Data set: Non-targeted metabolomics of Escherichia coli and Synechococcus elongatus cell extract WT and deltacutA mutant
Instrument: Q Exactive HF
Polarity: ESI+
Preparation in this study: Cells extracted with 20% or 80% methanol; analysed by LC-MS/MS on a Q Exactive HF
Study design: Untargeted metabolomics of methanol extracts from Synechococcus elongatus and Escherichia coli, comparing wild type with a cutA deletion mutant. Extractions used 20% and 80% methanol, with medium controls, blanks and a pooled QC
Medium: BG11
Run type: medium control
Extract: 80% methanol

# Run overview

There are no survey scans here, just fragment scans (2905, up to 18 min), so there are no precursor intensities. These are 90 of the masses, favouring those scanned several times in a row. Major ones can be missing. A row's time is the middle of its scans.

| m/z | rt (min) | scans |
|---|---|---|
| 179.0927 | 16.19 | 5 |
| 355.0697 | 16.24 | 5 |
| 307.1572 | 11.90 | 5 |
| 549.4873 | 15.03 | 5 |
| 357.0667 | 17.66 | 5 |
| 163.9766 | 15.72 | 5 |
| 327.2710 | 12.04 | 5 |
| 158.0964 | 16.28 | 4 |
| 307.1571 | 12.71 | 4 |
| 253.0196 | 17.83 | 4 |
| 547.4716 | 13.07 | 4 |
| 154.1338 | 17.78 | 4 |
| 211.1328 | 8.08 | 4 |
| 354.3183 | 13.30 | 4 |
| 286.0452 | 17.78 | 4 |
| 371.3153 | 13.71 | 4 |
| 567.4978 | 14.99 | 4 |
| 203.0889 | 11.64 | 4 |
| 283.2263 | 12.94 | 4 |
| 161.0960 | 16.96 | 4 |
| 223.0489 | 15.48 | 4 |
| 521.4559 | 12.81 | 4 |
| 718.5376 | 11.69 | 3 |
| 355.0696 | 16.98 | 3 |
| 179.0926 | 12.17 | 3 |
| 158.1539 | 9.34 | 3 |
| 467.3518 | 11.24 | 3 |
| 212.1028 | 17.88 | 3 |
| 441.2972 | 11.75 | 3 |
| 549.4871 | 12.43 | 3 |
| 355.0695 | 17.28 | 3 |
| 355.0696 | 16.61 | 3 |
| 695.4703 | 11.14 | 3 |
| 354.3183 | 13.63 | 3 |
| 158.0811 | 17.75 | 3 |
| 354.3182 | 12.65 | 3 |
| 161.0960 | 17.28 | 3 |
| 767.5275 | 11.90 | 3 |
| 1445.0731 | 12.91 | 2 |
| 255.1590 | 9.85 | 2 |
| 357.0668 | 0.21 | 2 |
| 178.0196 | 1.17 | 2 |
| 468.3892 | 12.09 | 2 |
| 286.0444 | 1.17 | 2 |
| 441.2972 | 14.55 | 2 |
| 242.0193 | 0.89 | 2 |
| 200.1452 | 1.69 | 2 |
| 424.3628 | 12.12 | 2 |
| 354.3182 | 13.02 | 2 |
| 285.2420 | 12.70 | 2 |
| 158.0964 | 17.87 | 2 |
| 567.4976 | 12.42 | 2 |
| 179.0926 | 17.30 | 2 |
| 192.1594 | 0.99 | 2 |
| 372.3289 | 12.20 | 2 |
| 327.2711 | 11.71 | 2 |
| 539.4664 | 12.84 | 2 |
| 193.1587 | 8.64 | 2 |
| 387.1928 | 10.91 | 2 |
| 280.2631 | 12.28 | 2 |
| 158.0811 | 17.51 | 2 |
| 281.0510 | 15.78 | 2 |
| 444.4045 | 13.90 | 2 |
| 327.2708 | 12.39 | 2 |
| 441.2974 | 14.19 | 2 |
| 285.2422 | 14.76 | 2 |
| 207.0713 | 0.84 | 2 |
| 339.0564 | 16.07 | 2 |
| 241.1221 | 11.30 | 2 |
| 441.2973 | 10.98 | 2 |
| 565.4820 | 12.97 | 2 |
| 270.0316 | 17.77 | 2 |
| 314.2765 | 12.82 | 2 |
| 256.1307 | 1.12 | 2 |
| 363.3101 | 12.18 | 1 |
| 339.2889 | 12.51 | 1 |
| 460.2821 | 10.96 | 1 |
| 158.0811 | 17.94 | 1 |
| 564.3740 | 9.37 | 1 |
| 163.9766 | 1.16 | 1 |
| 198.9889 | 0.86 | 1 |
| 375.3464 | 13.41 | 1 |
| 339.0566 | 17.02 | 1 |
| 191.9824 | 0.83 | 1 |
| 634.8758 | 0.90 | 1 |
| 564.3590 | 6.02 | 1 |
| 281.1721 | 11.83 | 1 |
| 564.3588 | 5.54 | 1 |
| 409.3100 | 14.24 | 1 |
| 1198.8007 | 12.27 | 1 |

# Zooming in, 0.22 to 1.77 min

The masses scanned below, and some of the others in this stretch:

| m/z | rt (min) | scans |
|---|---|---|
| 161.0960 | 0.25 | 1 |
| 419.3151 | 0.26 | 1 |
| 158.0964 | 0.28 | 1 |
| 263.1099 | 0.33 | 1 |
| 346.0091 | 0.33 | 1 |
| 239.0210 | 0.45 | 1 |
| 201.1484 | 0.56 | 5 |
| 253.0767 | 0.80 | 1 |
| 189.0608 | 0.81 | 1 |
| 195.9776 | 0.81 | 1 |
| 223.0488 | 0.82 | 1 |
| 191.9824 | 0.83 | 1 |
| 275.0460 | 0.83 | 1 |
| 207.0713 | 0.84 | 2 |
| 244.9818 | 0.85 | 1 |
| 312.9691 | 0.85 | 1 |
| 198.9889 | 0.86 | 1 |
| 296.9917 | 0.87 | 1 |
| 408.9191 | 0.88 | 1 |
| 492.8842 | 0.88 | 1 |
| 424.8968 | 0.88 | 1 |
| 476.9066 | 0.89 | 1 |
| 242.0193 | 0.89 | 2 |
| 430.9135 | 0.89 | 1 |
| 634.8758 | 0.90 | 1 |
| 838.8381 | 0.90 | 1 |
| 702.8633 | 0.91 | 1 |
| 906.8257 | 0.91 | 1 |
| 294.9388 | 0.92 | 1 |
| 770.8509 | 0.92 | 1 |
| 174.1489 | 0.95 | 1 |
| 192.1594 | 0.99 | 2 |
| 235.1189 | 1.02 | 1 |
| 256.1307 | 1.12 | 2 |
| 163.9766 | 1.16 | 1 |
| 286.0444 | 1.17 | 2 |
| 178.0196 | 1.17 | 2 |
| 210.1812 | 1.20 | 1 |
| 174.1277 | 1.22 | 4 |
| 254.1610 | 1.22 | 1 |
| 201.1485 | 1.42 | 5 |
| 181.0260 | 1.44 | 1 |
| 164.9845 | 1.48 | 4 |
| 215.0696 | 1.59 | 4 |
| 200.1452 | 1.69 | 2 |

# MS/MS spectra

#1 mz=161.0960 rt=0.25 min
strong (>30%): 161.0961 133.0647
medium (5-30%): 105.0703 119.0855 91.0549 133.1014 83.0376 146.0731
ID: Ion formula C11H13O+; adduct and structure open. Estimated probability 1.00.
Peak formulas, by exact mass: 161.0961 C11H13O+ (precursor); 133.1014 C10H13+ (loss of CO); 133.0647 C9H9O+ (loss of C2H4); 119.0855 C9H11+ (loss of C2H2O); 105.0703 C8H9+ (loss of C3H4O); 91.0549 C7H7+ (loss of C4H6O)

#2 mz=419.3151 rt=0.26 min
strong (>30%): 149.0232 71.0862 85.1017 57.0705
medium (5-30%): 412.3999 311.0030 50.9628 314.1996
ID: Ion C26H43O4+; neutral C26H42O4, RDBE 6; structure open.
Peak formulas, by exact mass: 149.0232 C8H5O3+; 85.1017 C6H13+; 71.0862 C5H11+; 57.0705 C4H9+

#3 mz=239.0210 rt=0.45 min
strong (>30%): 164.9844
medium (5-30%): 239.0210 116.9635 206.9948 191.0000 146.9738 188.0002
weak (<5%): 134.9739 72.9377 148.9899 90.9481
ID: Likely iron adduct ion: FeC6H15O6+. Estimated probability 0.93.

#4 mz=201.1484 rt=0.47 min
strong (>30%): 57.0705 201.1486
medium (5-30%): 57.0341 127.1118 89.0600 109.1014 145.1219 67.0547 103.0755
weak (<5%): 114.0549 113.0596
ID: Ion formula C11H21O3+; adduct and structure open. Estimated probability 1.00.
Peak formulas, by exact mass: 201.1486 C11H21O3+ (precursor); 145.1219 C8H17O2+ (loss of C3H4O); 127.1118 C8H15O+ (loss of C3H6O2); 109.1014 C8H13+ (loss of C3H8O3); 103.0755 C5H11O2+ (loss of C6H10O); 67.0547 C5H7+; 57.0705 C4H9+; 57.0341 C3H5O+

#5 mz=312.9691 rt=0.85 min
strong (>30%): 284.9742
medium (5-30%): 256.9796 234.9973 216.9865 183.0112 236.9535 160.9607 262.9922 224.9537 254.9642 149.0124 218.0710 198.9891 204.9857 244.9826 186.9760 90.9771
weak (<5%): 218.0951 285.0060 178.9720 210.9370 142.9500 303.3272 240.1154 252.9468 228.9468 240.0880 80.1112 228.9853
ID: Reads as inorganic or metal-containing ion. Estimated probability 0.65.

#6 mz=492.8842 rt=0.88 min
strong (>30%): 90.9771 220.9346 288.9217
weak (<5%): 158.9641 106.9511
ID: Reads as inorganic or metal-containing ion. Estimated probability 0.80.

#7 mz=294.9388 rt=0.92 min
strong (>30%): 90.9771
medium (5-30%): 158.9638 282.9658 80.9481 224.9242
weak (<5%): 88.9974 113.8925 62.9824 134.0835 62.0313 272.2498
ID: Reads as salt cluster ion. Estimated probability 0.80.

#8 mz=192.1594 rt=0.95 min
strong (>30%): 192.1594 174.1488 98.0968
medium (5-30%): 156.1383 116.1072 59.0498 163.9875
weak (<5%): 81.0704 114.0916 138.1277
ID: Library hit: Triisopropanolamine; C9H21NO3; [M+H]+; OC(C)CN(CC(C)O)CC(C)O.
Peak formulas, by exact mass: 192.1594 C9H22NO3+ (precursor); 174.1488 C9H20NO2+ (loss of H2O); 156.1383 C9H18NO+ (loss of 2 H2O); 138.1277 C9H16N+ (loss of 3 H2O); 116.1072 C6H14NO+ (loss of C3H8O2); 114.0916 C6H12NO+; 98.0968 C6H12N+; 81.0704 C6H9+; 59.0498 C3H7O+

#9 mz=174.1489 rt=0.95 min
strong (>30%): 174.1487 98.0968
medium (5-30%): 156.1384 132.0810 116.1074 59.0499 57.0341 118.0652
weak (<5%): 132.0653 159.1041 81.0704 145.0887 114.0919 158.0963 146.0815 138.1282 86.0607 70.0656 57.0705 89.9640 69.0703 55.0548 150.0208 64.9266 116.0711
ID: Appears at about the same time as scan 8, and the two masses fit one molecule, C9H21NO3, as [M+H]+ there and [M+H-H2O]+ here. That would make the ion C9H20NO2+.
Peak formulas, by exact mass: 174.1487 C9H20NO2+ (precursor); 156.1384 C9H18NO+ (loss of H2O); 138.1282 C9H16N+ (loss of 2 H2O); 116.1074 C6H14NO+ (loss of C3H6O); 116.0711 C5H10NO2+ (loss of C4H10); 114.0919 C6H12NO+ (loss of C3H8O); 98.0968 C6H12N+ (loss of C3H8O2); 86.0607 C4H8NO+ (loss of C5H12O); 81.0704 C6H9+; 70.0656 C4H8N+; 69.0703 C5H9+; 59.0499 C3H7O+; 57.0705 C4H9+; 57.0341 C3H5O+; 55.0548 C4H7+

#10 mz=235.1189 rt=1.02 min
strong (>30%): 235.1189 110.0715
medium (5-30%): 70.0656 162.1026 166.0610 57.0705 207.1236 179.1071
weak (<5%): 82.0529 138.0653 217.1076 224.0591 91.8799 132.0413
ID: [M+H]+ of Cyclo(his-pro) (C11H14N4O2); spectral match. c1nc[nH]c1CC1NC(=O)C2CCCN2C1=O.
Peak formulas, by exact mass: 235.1189 C11H15N4O2+ (precursor); 207.1236 C10H15N4O+ (loss of CO); 166.0610 C7H8N3O2+ (loss of C4H7N); 162.1026 C9H12N3+ (loss of C2H3NO2); 110.0715 C5H8N3+; 70.0656 C4H8N+

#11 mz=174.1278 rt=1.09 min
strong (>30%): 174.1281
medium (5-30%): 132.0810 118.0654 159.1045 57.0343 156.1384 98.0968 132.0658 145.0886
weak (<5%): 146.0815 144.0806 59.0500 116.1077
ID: [M+H]+ of C12H15N; probably 2,2,4-Trimethyl-1,2-dihydroquinoline, CC1=CC(C)(C)Nc2ccccc21 or a near isomer. Estimated probability 0.72.
Peak formulas, by exact mass: 174.1281 C12H16N+ (precursor); 159.1045 C11H13N+•; 145.0886 C10H11N+•; 144.0806 C10H10N+ (loss of C2H6); 132.0810 C9H10N+ (loss of C3H6); 118.0654 C8H8N+ (loss of C4H8); 98.0968 C6H12N+ (loss of C6H4)
Candidates for C12H15N [M+H]+, with the chance of each: 2,2,4-Trimethyl-1,2-dihydroquinoline, CC1=CC(C)(C)Nc2ccccc21: 36%; not listed: 64%

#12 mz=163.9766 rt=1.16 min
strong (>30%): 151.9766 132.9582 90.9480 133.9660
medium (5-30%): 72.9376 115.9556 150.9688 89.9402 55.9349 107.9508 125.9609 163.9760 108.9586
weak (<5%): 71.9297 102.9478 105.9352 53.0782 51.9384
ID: Reads as inorganic or metal-containing ion. Estimated probability 0.80.

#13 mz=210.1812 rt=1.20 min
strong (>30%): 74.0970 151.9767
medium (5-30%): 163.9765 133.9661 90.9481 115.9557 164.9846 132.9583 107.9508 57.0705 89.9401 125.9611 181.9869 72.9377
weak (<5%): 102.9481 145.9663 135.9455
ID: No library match. No confident formula. Small ions: 74.0970 C4H12N+.

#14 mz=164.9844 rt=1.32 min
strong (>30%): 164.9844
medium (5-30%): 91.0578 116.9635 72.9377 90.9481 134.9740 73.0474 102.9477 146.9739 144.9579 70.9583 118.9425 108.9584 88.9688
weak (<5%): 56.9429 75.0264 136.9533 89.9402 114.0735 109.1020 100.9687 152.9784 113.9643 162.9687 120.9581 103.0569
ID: Reads as inorganic or metal-containing ion. Estimated probability 0.80.

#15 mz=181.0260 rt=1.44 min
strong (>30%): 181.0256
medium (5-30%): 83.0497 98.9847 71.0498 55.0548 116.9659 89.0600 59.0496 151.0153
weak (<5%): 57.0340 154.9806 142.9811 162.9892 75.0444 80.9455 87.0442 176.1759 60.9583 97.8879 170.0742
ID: Ion formula C5H10O5P+; adduct and structure open. Estimated probability 0.96.
Peak formulas, by exact mass: 181.0256 C5H10O5P+ (precursor); 151.0153 C4H8O4P+ (loss of CH2O); 98.9847 H4O4P+ (loss of C5H6O); 89.0600 C4H9O2+ (loss of CHO3P); 87.0442 C4H7O2+ (loss of CH3O3P); 83.0497 C5H7O+ (loss of H3PO4); 75.0444 C3H7O2+; 71.0498 C4H7O+; 59.0496 C3H7O+; 57.0340 C3H5O+; 55.0548 C4H7+
Candidates for C5H9O5P [M+H]+, with the chance of each: O=P12OCC(CO)(CO1)CO2: 30%; O=P1(O)OCC2(COC2)CO1 (in silico): 6%; not listed: 64%

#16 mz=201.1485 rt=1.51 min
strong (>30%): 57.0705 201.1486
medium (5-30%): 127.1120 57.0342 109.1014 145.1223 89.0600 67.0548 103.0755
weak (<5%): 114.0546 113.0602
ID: Ion formula C11H21O3+; adduct and structure open. Estimated probability 1.00.
Peak formulas, by exact mass: 201.1486 C11H21O3+ (precursor); 145.1223 C8H17O2+ (loss of C3H4O); 127.1120 C8H15O+ (loss of C3H6O2); 109.1014 C8H13+ (loss of C3H8O3); 103.0755 C5H11O2+ (loss of C6H10O); 67.0548 C5H7+; 57.0705 C4H9+; 57.0342 C3H5O+

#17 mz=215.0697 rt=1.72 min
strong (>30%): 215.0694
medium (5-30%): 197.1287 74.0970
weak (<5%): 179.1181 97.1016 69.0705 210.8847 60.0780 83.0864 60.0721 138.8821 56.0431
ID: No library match. No confident formula. Small ions: 74.0970 C4H12N+, 69.0705 C5H9+.

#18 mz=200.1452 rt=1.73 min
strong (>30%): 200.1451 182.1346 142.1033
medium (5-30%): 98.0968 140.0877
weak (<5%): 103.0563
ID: Putatively Triisopropanolamine borate (C9H18BNO3, [M+H]+): CC1CN2CC(C)OB(O1)OC(C)C2

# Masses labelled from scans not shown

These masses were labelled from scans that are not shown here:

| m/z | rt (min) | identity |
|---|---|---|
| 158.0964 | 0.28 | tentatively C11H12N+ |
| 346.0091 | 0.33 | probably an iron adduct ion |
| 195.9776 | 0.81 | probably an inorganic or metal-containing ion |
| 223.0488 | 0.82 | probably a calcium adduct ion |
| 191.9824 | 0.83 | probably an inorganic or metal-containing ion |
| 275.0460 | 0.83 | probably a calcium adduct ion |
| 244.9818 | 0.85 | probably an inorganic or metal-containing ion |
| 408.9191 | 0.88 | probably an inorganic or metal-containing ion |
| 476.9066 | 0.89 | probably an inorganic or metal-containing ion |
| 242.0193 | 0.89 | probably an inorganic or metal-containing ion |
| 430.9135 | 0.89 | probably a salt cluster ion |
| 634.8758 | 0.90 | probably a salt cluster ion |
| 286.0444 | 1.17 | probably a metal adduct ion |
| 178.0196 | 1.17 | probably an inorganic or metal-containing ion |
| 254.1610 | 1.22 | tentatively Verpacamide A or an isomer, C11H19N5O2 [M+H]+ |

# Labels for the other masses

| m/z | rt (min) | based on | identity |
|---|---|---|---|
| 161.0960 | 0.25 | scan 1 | C11H13O+ |
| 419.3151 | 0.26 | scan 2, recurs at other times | C26H43O4+ (perhaps background, or a peak's tail) |
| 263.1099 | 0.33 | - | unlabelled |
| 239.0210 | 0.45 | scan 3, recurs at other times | probably an iron adduct ion (perhaps background, or a peak's tail) |
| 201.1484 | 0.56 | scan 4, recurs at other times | C11H21O3+ (perhaps background, or a peak's tail) |
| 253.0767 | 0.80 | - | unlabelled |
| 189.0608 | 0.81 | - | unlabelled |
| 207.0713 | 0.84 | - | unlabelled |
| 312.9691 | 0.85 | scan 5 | probably an inorganic or metal-containing ion |
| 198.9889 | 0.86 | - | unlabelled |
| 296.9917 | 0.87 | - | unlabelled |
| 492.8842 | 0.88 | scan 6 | probably an inorganic or metal-containing ion |
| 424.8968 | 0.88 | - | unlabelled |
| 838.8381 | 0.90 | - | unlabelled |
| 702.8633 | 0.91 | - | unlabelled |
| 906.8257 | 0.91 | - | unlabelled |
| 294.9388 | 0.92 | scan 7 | probably a salt cluster ion |
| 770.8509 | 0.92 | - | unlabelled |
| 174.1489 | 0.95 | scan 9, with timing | probably [M+H-H2O]+ of the molecule that gives 192.1594 (putatively Triisopropanolamine), usually a lab contaminant |
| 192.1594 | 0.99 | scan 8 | putatively Triisopropanolamine, C9H21NO3 [M+H]+, usually a lab contaminant |
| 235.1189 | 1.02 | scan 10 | putatively Cyclo(his-pro), C11H14N4O2 [M+H]+ |
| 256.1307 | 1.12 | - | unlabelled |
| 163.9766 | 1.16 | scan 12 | probably an inorganic or metal-containing ion |
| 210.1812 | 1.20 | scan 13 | unlabelled |
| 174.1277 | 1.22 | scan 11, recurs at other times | likely 2,2,4-Trimethyl-1,2-dihydroquinoline or an isomer, C12H15N [M+H]+, usually a lab contaminant (perhaps background, or a peak's tail) |
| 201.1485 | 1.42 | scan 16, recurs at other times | C11H21O3+ (perhaps background, or a peak's tail) |
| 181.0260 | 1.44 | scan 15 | C5H10O5P+ |
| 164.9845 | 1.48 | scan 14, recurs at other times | probably an inorganic or metal-containing ion (perhaps background, or a peak's tail) |
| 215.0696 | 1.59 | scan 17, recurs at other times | unlabelled (perhaps background, or a peak's tail) |
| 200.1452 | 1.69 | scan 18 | putatively Triisopropanolamine borate, C9H18BNO3 [M+H]+, usually a lab contaminant |

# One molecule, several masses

- At 0.99 min, 2 masses probably come from one molecule, putatively Triisopropanolamine (C9H21NO3), usually a lab contaminant: 192.1594 [M+H]+ and 174.1489 [M+H-H2O]+.